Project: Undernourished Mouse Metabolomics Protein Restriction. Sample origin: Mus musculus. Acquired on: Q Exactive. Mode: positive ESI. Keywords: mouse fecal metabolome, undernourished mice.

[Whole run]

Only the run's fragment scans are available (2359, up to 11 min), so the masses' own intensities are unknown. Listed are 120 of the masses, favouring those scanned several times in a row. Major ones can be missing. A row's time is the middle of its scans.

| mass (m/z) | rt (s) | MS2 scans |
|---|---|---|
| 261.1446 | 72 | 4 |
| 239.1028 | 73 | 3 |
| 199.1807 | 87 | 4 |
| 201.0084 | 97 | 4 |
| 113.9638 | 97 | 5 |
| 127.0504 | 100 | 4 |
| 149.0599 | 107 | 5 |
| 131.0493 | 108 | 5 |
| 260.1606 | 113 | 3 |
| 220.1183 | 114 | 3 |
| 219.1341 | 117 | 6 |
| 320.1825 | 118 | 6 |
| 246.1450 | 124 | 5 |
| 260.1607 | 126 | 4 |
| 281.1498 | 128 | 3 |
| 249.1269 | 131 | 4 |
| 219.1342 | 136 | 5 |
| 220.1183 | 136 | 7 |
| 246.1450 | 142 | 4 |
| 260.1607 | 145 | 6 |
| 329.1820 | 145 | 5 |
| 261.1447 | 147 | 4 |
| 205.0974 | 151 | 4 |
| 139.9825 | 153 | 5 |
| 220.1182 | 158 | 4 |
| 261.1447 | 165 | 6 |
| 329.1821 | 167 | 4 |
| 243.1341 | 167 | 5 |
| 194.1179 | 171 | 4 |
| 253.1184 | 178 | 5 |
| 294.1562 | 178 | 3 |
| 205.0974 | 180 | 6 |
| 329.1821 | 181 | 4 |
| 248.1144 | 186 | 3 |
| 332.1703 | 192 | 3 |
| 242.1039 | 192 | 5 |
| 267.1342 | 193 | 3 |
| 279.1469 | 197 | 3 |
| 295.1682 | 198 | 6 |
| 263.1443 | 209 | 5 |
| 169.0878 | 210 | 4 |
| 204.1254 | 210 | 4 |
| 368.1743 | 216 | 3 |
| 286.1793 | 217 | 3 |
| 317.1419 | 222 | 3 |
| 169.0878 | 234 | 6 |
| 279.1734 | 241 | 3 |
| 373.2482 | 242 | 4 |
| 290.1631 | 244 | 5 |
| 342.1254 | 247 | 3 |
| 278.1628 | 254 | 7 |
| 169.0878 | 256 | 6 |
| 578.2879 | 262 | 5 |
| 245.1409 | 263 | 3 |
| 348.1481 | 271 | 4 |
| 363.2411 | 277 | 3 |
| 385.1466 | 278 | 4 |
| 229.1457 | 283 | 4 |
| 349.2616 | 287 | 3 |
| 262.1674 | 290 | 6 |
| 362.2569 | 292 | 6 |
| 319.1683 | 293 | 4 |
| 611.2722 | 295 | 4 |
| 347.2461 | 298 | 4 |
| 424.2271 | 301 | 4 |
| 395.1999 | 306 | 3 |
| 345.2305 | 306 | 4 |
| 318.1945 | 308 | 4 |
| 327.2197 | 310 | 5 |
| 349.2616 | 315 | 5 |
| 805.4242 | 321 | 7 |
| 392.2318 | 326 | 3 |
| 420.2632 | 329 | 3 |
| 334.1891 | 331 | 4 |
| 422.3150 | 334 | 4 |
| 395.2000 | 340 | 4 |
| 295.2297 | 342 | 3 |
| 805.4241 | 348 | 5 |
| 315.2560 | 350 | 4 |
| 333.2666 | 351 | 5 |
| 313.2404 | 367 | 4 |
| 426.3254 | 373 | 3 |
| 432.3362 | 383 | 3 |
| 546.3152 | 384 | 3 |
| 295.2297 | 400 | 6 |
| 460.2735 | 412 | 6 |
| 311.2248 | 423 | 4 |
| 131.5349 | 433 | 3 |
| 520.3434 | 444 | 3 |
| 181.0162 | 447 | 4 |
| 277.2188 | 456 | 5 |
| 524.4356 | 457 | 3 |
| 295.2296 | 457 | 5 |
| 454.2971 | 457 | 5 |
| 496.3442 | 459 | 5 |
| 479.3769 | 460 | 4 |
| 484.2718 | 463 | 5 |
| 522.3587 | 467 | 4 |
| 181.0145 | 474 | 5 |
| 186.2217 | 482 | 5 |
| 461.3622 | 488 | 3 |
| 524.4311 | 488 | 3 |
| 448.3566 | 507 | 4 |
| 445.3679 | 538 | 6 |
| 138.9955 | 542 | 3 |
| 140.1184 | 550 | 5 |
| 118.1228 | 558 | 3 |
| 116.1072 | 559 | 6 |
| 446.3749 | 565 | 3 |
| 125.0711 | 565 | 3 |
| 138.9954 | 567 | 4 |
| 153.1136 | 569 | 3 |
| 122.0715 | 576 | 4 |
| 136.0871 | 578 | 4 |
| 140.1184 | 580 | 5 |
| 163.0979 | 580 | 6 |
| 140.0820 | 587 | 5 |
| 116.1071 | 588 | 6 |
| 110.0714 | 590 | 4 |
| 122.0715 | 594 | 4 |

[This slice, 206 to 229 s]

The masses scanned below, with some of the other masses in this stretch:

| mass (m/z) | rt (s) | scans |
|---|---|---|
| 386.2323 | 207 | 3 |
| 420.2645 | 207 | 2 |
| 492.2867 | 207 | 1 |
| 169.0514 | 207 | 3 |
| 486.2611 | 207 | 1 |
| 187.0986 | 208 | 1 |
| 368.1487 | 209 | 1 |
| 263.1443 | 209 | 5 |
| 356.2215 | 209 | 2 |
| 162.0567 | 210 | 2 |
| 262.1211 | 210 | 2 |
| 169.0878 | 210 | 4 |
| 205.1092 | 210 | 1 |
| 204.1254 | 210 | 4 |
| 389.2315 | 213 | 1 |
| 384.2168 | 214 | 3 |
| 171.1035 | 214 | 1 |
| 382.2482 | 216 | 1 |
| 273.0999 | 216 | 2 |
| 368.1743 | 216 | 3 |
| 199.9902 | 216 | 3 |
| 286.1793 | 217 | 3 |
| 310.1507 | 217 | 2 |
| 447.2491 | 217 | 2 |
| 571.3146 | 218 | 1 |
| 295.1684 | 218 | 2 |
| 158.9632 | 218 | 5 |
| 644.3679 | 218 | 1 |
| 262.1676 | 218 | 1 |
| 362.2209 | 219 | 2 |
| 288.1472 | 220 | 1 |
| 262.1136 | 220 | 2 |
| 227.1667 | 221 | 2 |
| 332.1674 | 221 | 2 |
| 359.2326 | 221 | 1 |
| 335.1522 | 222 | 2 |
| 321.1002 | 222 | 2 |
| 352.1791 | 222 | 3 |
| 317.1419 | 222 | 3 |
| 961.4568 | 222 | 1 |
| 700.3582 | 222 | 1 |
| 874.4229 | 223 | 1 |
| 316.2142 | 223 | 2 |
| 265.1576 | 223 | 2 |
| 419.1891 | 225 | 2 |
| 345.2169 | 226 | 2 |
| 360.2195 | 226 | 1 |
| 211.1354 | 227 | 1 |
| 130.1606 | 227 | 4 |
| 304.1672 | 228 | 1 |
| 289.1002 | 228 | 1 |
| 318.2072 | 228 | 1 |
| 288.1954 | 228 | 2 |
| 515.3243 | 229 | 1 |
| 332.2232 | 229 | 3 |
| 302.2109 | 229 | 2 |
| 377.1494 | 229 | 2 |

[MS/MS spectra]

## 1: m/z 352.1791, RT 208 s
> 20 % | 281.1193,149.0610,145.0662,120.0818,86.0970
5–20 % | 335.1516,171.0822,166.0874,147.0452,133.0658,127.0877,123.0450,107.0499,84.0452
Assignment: The ion is C18H26NO6+.
Peak formulas, by exact mass: m/z 335.1516 C18H23O6+ loss of NH3; m/z 281.1193 C18H17O3+; m/z 171.0822 C12H11O+; m/z 166.0874 C9H12NO2+; m/z 149.0610 C9H9O2+; m/z 147.0452 C9H7O2+; m/z 145.0662 C10H9O+; m/z 133.0658 C9H9O+; m/z 123.0450 C7H7O2+; m/z 107.0499 C7H7O+

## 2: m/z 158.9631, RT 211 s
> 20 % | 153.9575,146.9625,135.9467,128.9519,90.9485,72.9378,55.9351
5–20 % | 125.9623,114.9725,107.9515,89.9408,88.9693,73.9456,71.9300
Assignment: Likely salt cluster ion.

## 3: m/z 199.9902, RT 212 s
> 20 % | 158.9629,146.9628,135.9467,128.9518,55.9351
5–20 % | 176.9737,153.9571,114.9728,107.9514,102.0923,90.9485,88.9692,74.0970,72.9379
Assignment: Likely inorganic or metal-containing ion.

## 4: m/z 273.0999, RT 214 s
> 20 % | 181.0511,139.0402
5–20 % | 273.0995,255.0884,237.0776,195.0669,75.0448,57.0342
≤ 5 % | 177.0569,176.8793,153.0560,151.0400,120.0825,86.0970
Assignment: C12H17O7+; most likely C12H16O7 as [M+H]+. No structure assigned. Class: Glycerolipids.
Peak formulas, by exact mass: m/z 273.0995 C12H17O7+ precursor; m/z 255.0884 C12H15O6+ loss of H2O; m/z 237.0776 C12H13O5+ loss of 2 H2O; m/z 195.0669 C10H11O4+ loss of C2H6O3; m/z 181.0511 C9H9O4+ loss of C3H8O3; m/z 153.0560 C8H9O3+; m/z 151.0400 C8H7O3+; m/z 139.0402 C7H7O3+; m/z 75.0448 C3H7O2+; m/z 57.0342 C3H5O+

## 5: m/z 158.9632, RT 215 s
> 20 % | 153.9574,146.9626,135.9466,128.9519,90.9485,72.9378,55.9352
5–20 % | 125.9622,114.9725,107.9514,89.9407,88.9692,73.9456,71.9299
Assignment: Likely salt cluster ion.

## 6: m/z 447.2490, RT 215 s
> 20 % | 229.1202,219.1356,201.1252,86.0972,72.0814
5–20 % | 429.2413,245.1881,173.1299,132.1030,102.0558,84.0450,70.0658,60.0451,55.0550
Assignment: C19H35N4O8+; most likely C19H34N4O8 as [M+H]+. No structure assigned.
Possible structures for C19H34N4O8 [M+H]+ (probability): CC(C)CC(NC(=O)C(CO)NC(=O)C(CCC(=O)O)NC(=O)C(N)C(C)C)C(=O)O (in silico) 0.19; other 0.81
Peak formulas, by exact mass: m/z 429.2413 C19H33N4O7+ loss of H2O; m/z 245.1881 C12H25N2O3+; m/z 229.1202 C10H17N2O4+; m/z 219.1356 C9H19N2O4+; m/z 201.1252 C9H17N2O3+; m/z 173.1299 C8H17N2O2+; m/z 132.1030 C6H14NO2+; m/z 102.0558 C4H8NO2+; m/z 86.0972 C5H12N+; m/z 84.0450 C4H6NO+; m/z 72.0814 C4H10N+; m/z 70.0658 C4H8N+; m/z 60.0451 C2H6NO+; m/z 55.0550 C4H7+

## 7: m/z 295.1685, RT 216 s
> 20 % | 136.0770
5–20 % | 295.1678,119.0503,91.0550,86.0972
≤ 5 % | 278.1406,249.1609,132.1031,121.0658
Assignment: [M+H]+ of C15H22N2O4: H-Tyr-Leu-OH, CC(C)CC(NC(=O)C(N)Cc1ccc(O)cc1)C(=O)O, or an isomer much like it. Class: Carboxylic acids and derivatives.
Possible structures for C15H22N2O4 [M+H]+ (probability): H-Tyr-Leu-OH, CC(C)CC(NC(=O)C(N)Cc1ccc(O)cc1)C(=O)O 0.40; H-Tyr-Ile-OH, CCC(C)C(NC(=O)C(N)Cc1ccc(O)cc1)C(=O)O 0.09; other 0.51
Peak formulas, by exact mass: m/z 295.1678 C15H23N2O4+ precursor; m/z 136.0770 C8H10NO+; m/z 119.0503 C8H7O+; m/z 91.0550 C7H7+; m/z 86.0972 C5H12N+

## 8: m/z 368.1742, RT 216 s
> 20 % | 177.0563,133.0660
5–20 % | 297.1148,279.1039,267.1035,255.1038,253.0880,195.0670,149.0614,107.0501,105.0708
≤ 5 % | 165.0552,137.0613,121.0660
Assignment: C18H26NO7+; most likely C18H22O7 as [M+NH4]+. No structure assigned.
Possible structures for C18H22O7 [M+NH4]+ (probability): Oc1ccc(C(O)C(O)COCC(O)C(O)c2ccc(O)cc2)cc1 0.21; OCC(O)C(O)c1ccc(OC(CO)C(O)c2ccccc2)c(O)c1 (in silico) 0.03; other 0.76
Peak formulas, by exact mass: m/z 297.1148 C18H17O4+; m/z 279.1039 C18H15O3+; m/z 267.1035 C17H15O3+; m/z 255.1038 C16H15O3+; m/z 253.0880 C16H13O3+; m/z 195.0670 C10H11O4+; m/z 177.0563 C10H9O3+; m/z 165.0552 C9H9O3+; m/z 149.0614 C9H9O2+; m/z 137.0613 C8H9O2+; m/z 133.0660 C9H9O+; m/z 121.0660 C8H9O+; m/z 107.0501 C7H7O+; m/z 105.0708 C8H9+

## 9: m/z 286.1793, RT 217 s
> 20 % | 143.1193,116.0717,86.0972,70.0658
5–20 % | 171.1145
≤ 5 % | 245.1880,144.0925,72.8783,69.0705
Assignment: C13H24N3O4+; most likely C13H23N3O4 as [M+H]+. No structure assigned. This scan alone may not settle the call.
Possible structures for C13H23N3O4 [M+H]+ (probability): Gly-Ile-Pro, CCC(C)C(NC(=O)CN)C(=O)N1CCCC1C(=O)O 0.33; Gly-Leu-Pro, CC(C)CC(NC(=O)CN)C(=O)N1CCCC1C(=O)O 0.03; other 0.64
Peak formulas, by exact mass: m/z 171.1145 C8H15N2O2+; m/z 143.1193 C7H15N2O+; m/z 116.0717 C5H10NO2+; m/z 86.0972 C5H12N+; m/z 70.0658 C4H8N+

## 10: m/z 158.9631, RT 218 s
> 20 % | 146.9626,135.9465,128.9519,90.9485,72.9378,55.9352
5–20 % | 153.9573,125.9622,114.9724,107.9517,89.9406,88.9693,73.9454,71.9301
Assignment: Likely salt cluster ion.

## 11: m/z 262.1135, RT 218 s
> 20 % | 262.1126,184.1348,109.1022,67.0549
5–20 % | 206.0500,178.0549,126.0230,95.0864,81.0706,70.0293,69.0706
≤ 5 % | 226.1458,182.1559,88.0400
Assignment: The ion is C11H20NO4S+.
Peak formulas, by exact mass: m/z 262.1126 C11H20NO4S+ precursor; m/z 206.0500 C7H12NO4S+ loss of C4H8; m/z 184.1348 C10H18NO2+ loss of CH2O2S; m/z 182.1559 C11H20NO+ loss of SO3; m/z 178.0549 C6H12NO3S+ loss of C5H8O; m/z 126.0230 C2H8NO3S+; m/z 109.1022 C8H13+; m/z 95.0864 C7H11+; m/z 88.0400 C3H6NO2+; m/z 81.0706 C6H9+; m/z 70.0293 C3H4NO+; m/z 69.0706 C5H9+; m/z 67.0549 C5H7+

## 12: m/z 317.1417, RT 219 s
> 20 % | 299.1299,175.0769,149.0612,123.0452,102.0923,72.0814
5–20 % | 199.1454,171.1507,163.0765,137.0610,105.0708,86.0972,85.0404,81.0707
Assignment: Ranked ion formulas (unconfirmed): C17H22N2O2P+, score 0.45; C18H22ClN2O+, score 0.15. Losses from the precursor: H2O to 299.1299. Low-mass fragments fit 86.0972 C5H12N+, 85.0404 C3H5N2O+, 72.0814 C4H10N+. Often a marker: 86.0972 (leucine or isoleucine immonium); isomers are possible.

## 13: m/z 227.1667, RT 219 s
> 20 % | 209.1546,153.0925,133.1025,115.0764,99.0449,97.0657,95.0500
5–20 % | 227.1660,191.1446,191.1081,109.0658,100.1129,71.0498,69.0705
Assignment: C13H23O3+; most likely C13H22O3 as [M+H]+. No structure assigned. This scan alone may not settle the call.
Peak formulas, by exact mass: m/z 227.1660 C13H23O3+ precursor; m/z 209.1546 C13H21O2+ loss of H2O; m/z 191.1446 C13H19O+ loss of 2 H2O; m/z 153.0925 C9H13O2+ loss of C4H10O; m/z 133.1025 C10H13+; m/z 115.0764 C6H11O2+; m/z 109.0658 C7H9O+; m/z 99.0449 C5H7O2+; m/z 97.0657 C6H9O+; m/z 95.0500 C6H7O+; m/z 71.0498 C4H7O+; m/z 69.0705 C5H9+

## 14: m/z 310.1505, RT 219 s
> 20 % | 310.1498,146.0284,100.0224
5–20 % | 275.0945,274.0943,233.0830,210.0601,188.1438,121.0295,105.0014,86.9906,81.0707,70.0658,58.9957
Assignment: Ranked ion formulas (unconfirmed): C16H24NO3S+, score 0.17. Low-mass fragments fit 70.0658 C4H8N+.

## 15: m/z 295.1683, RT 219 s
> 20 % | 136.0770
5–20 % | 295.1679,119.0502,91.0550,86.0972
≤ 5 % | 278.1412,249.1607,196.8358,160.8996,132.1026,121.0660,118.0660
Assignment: [M+H]+ of C15H22N2O4: H-Tyr-Leu-OH, CC(C)CC(NC(=O)C(N)Cc1ccc(O)cc1)C(=O)O, or an isomer much like it. Class: Carboxylic acids and derivatives.
Possible structures for C15H22N2O4 [M+H]+ (probability): H-Tyr-Leu-OH, CC(C)CC(NC(=O)C(N)Cc1ccc(O)cc1)C(=O)O 0.40; H-Tyr-Ile-OH, CCC(C)C(NC(=O)C(N)Cc1ccc(O)cc1)C(=O)O 0.09; other 0.51
Peak formulas, by exact mass: m/z 295.1679 C15H23N2O4+ precursor; m/z 136.0770 C8H10NO+; m/z 119.0502 C8H7O+; m/z 91.0550 C7H7+; m/z 86.0972 C5H12N+

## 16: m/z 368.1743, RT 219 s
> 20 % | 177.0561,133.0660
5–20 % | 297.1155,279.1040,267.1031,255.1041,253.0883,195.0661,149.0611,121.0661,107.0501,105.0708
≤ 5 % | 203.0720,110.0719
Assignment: C18H26NO7+; most likely C18H22O7 as [M+NH4]+. No structure assigned. This scan alone may not settle the call.
Possible structures for C18H22O7 [M+NH4]+ (probability): Oc1ccc(C(O)C(O)COCC(O)C(O)c2ccc(O)cc2)cc1 0.19; other 0.81
Peak formulas, by exact mass: m/z 297.1155 C18H17O4+; m/z 279.1040 C18H15O3+; m/z 267.1031 C17H15O3+; m/z 255.1041 C16H15O3+; m/z 253.0883 C16H13O3+; m/z 203.0720 C12H11O3+; m/z 195.0661 C10H11O4+; m/z 177.0561 C10H9O3+; m/z 149.0611 C9H9O2+; m/z 133.0660 C9H9O+; m/z 121.0661 C8H9O+; m/z 107.0501 C7H7O+; m/z 105.0708 C8H9+

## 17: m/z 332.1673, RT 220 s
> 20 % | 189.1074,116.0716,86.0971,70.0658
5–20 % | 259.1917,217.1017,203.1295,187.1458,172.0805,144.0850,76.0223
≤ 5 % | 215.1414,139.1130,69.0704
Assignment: C14H26N3O4S+; most likely C14H25N3O4S as [M+H]+. No structure assigned. Class: Carboxylic acids and derivatives. This scan alone may not settle the call.
Possible structures for C14H25N3O4S [M+H]+ (probability): Cys-Ile-Pro, CCC(C)C(NC(=O)C(N)CS)C(=O)N1CCCC1C(=O)O 0.24; other 0.76
Peak formulas, by exact mass: m/z 217.1017 C9H17N2O2S+; m/z 215.1414 C10H19N2O3+; m/z 203.1295 C10H19O4+; m/z 189.1074 C8H17N2OS+; m/z 187.1458 C9H19N2O2+; m/z 172.0805 C8H14NOS+; m/z 144.0850 C7H14NS+; m/z 116.0716 C5H10NO2+; m/z 86.0971 C5H12N+; m/z 76.0223 C2H6NS+; m/z 70.0658 C4H8N+; m/z 69.0704 C5H9+

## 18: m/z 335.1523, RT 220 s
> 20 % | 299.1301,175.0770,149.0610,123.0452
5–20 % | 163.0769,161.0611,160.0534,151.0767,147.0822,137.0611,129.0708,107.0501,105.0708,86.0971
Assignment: C18H23O6+; most likely C18H22O6 as [M+H]+. No structure assigned. This scan alone may not settle the call.
Peak formulas, by exact mass: m/z 299.1301 C18H19O4+ loss of 2 H2O; m/z 175.0770 C11H11O2+; m/z 163.0769 C10H11O2+; m/z 161.0611 C10H9O2+; m/z 151.0767 C9H11O2+; m/z 149.0610 C9H9O2+; m/z 147.0822 C10H11O+; m/z 137.0611 C8H9O2+; m/z 129.0708 C10H9+; m/z 123.0452 C7H7O2+; m/z 107.0501 C7H7O+; m/z 105.0708 C8H9+

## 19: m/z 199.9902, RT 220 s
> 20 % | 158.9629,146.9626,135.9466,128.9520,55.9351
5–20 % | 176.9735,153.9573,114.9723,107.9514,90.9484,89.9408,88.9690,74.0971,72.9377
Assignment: Likely inorganic or metal-containing ion.

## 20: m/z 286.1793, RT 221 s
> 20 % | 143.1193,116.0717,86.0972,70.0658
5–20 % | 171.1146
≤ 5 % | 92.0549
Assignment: C13H24N3O4+; most likely C13H23N3O4 as [M+H]+. No structure assigned. Class: Carboxylic acids and derivatives. This scan alone may not settle the call.
Possible structures for C13H23N3O4 [M+H]+ (probability): Gly-Ile-Pro, CCC(C)C(NC(=O)CN)C(=O)N1CCCC1C(=O)O 0.37; Gly-Leu-Pro, CC(C)CC(NC(=O)CN)C(=O)N1CCCC1C(=O)O 0.03; other 0.60
Peak formulas, by exact mass: m/z 171.1146 C8H15N2O2+; m/z 143.1193 C7H15N2O+; m/z 116.0717 C5H10NO2+; m/z 86.0972 C5H12N+; m/z 70.0658 C4H8N+

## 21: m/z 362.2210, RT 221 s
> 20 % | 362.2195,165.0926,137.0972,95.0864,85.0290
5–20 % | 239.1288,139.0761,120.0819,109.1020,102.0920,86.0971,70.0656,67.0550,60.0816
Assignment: Probably CAR 10:1;O3, C17H31NO7, as [M+H]+. This scan alone may not settle the call.
Peak formulas, by exact mass: m/z 362.2195 C17H32NO7+ precursor; m/z 165.0926 C10H13O2+; m/z 139.0761 C8H11O2+; m/z 137.0972 C9H13O+; m/z 120.0819 C8H10N+; m/z 109.1020 C8H13+; m/z 102.0920 C5H12NO+; m/z 95.0864 C7H11+; m/z 86.0971 C5H12N+; m/z 85.0290 C4H5O2+; m/z 70.0656 C4H8N+; m/z 67.0550 C5H7+; m/z 60.0816 C3H10N+

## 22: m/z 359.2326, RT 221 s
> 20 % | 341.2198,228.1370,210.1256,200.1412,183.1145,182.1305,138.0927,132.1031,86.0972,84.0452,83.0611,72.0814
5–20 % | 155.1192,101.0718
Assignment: C16H31N4O5+; most likely C16H30N4O5 as [M+H]+. No structure assigned.
Possible structures for C16H30N4O5 [M+H]+ (probability): Gln-Val-Leu, CC(C)CC(NC(=O)C(NC(=O)C(N)CCC(N)=O)C(C)C)C(=O)O 0.16; other 0.84
Peak formulas, by exact mass: m/z 341.2198 C16H29N4O4+ loss of H2O; m/z 228.1370 C10H18N3O3+; m/z 210.1256 C10H16N3O2+; m/z 200.1412 C9H18N3O2+; m/z 183.1145 C9H15N2O2+; m/z 182.1305 C9H16N3O+; m/z 155.1192 C8H15N2O+; m/z 138.0927 C8H12NO+; m/z 132.1031 C6H14NO2+; m/z 101.0718 C4H9N2O+; m/z 86.0972 C5H12N+; m/z 84.0452 C4H6NO+; m/z 83.0611 C4H7N2+; m/z 72.0814 C4H10N+

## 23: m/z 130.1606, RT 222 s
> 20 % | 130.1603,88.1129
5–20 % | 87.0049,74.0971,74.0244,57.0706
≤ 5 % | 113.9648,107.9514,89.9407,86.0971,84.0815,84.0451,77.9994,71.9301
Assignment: The ion is C8H20N+. Class: Organonitrogen compounds. This scan alone may not settle the call.
Peak formulas, by exact mass: m/z 130.1603 C8H20N+ precursor; m/z 88.1129 C5H14N+ loss of C3H6; m/z 86.0971 C5H12N+ loss of C3H8; m/z 74.0971 C4H12N+ loss of C4H8; m/z 57.0706 C4H9+ loss of C4H11N

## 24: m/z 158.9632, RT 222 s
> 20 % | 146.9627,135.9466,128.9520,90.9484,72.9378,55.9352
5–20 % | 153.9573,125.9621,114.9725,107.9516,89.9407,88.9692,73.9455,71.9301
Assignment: Likely salt cluster ion.

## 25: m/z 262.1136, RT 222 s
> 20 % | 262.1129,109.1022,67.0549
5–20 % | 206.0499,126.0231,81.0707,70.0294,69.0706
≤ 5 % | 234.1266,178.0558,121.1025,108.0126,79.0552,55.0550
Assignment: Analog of FA 9:2; mass difference +107.0041, +C2H5NO2S. Ion C11H20NO4S+, neutral C11H19NO4S. The link is tentative.
Peak formulas, by exact mass: m/z 262.1129 C11H20NO4S+ precursor; m/z 206.0499 C7H12NO4S+ loss of C4H8; m/z 178.0558 C6H12NO3S+ loss of C5H8O; m/z 109.1022 C8H13+; m/z 81.0707 C6H9+; m/z 79.0552 C6H7+; m/z 69.0706 C5H9+; m/z 67.0549 C5H7+; m/z 55.0550 C4H7+

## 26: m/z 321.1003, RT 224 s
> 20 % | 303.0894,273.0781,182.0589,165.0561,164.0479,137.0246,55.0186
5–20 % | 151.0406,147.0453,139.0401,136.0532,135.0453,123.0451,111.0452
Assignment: Ranked ion formulas (unconfirmed): C17H13N4O3+, score 0.31. Losses from the precursor: H2O to 303.0894. Low-mass fragments fit 55.0186 C3H3O+.

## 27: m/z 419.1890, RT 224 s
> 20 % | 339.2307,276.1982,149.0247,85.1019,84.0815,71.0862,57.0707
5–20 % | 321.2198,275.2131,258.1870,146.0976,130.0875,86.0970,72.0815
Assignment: Losses from the precursor: SO3 to 339.2307. Low-mass fragments fit 86.0970 C5H12N+, 85.1019 C6H13+, 84.0815 C5H10N+, 72.0815 C4H10N+, 71.0862 C5H11+, 57.0707 C4H9+. Often a marker: 84.0815 (lysine or pipecolate immonium); isomers are possible.

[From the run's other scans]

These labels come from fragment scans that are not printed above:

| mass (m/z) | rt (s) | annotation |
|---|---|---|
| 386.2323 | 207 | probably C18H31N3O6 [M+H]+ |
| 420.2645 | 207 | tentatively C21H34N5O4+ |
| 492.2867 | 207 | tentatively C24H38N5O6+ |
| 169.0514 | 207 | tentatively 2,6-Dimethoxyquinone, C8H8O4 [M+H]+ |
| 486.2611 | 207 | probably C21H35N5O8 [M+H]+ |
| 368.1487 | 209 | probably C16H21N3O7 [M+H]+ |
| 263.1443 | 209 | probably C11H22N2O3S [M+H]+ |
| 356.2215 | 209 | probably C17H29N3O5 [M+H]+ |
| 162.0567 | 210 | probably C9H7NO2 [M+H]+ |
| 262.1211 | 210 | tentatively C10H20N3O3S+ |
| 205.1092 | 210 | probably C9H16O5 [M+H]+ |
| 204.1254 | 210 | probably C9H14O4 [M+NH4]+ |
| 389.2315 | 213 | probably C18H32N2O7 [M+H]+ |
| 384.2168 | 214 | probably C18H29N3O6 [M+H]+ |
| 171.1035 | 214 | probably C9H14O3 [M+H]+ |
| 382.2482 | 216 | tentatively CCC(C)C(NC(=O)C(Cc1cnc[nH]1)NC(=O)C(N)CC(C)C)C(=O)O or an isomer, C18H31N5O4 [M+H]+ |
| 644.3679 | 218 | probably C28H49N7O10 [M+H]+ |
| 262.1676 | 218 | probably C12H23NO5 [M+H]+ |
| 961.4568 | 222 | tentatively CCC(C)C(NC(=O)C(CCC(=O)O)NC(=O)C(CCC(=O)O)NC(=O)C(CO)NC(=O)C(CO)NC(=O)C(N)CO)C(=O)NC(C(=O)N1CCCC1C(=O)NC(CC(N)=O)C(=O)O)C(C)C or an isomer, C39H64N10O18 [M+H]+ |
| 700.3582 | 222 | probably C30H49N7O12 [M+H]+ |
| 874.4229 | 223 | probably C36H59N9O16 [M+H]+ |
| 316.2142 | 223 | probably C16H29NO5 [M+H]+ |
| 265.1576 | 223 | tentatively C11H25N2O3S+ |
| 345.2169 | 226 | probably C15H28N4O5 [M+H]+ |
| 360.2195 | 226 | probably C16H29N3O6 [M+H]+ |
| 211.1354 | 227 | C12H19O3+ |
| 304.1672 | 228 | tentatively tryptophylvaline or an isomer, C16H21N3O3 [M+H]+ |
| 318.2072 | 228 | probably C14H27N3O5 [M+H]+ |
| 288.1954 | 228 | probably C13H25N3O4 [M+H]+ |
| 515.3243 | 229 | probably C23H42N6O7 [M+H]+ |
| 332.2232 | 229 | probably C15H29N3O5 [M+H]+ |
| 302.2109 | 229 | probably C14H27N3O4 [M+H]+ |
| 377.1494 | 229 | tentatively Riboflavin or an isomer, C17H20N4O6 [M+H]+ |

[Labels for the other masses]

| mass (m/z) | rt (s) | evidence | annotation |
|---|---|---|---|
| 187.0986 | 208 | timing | probably [M+H]+ of the molecule that gives 204.1254 (C9H14O4) |
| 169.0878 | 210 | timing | probably [M+H-H2O]+ of the molecule that gives 204.1254 (C9H14O4) |
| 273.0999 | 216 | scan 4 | probably C12H16O7 [M+H]+ |
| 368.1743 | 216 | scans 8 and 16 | probably C18H22O7 [M+NH4]+ |
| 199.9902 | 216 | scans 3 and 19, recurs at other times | probably an inorganic or metal-containing ion (perhaps background, or a peak's tail) |
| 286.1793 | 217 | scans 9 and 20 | probably C13H23N3O4 [M+H]+ |
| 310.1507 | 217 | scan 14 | unknown |
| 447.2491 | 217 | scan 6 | probably C19H34N4O8 [M+H]+ |
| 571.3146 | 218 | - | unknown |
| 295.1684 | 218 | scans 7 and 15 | H-Tyr-Leu-OH or an isomer, C15H22N2O4 [M+H]+ |
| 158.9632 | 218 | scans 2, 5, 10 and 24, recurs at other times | probably a salt cluster ion (perhaps background, or a peak's tail) |
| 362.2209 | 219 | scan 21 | likely CAR 10:1;O3, C17H31NO7 [M+H]+ |
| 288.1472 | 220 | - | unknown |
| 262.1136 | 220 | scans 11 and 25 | C11H20NO4S+ |
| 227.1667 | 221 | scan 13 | probably C13H22O3 [M+H]+ |
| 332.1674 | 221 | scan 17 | probably C14H25N3O4S [M+H]+ |
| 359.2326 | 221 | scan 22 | probably C16H30N4O5 [M+H]+ |
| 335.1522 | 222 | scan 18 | probably C18H22O6 [M+H]+ |
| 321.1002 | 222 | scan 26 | unknown |
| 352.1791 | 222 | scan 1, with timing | probably [M+NH4]+ of the molecule that gives 335.1522 (C18H22O6) |
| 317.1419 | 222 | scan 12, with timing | probably [M+H-H2O]+ of the molecule that gives 335.1522 (C18H22O6) |
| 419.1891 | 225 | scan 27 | unknown |
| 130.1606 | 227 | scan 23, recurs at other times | probably C8H20N+ (perhaps background, or a peak's tail) |
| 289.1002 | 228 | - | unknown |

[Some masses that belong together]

- At 210 s, 3 masses probably come from one molecule, C9H14O4: 204.1254 [M+NH4]+, 187.0986 [M+H]+ and 169.0878 [M+H-H2O]+.
- At 222 s, 3 masses probably come from one molecule, C18H22O6: 335.1522 [M+H]+, 352.1791 [M+NH4]+ and 317.1419 [M+H-H2O]+.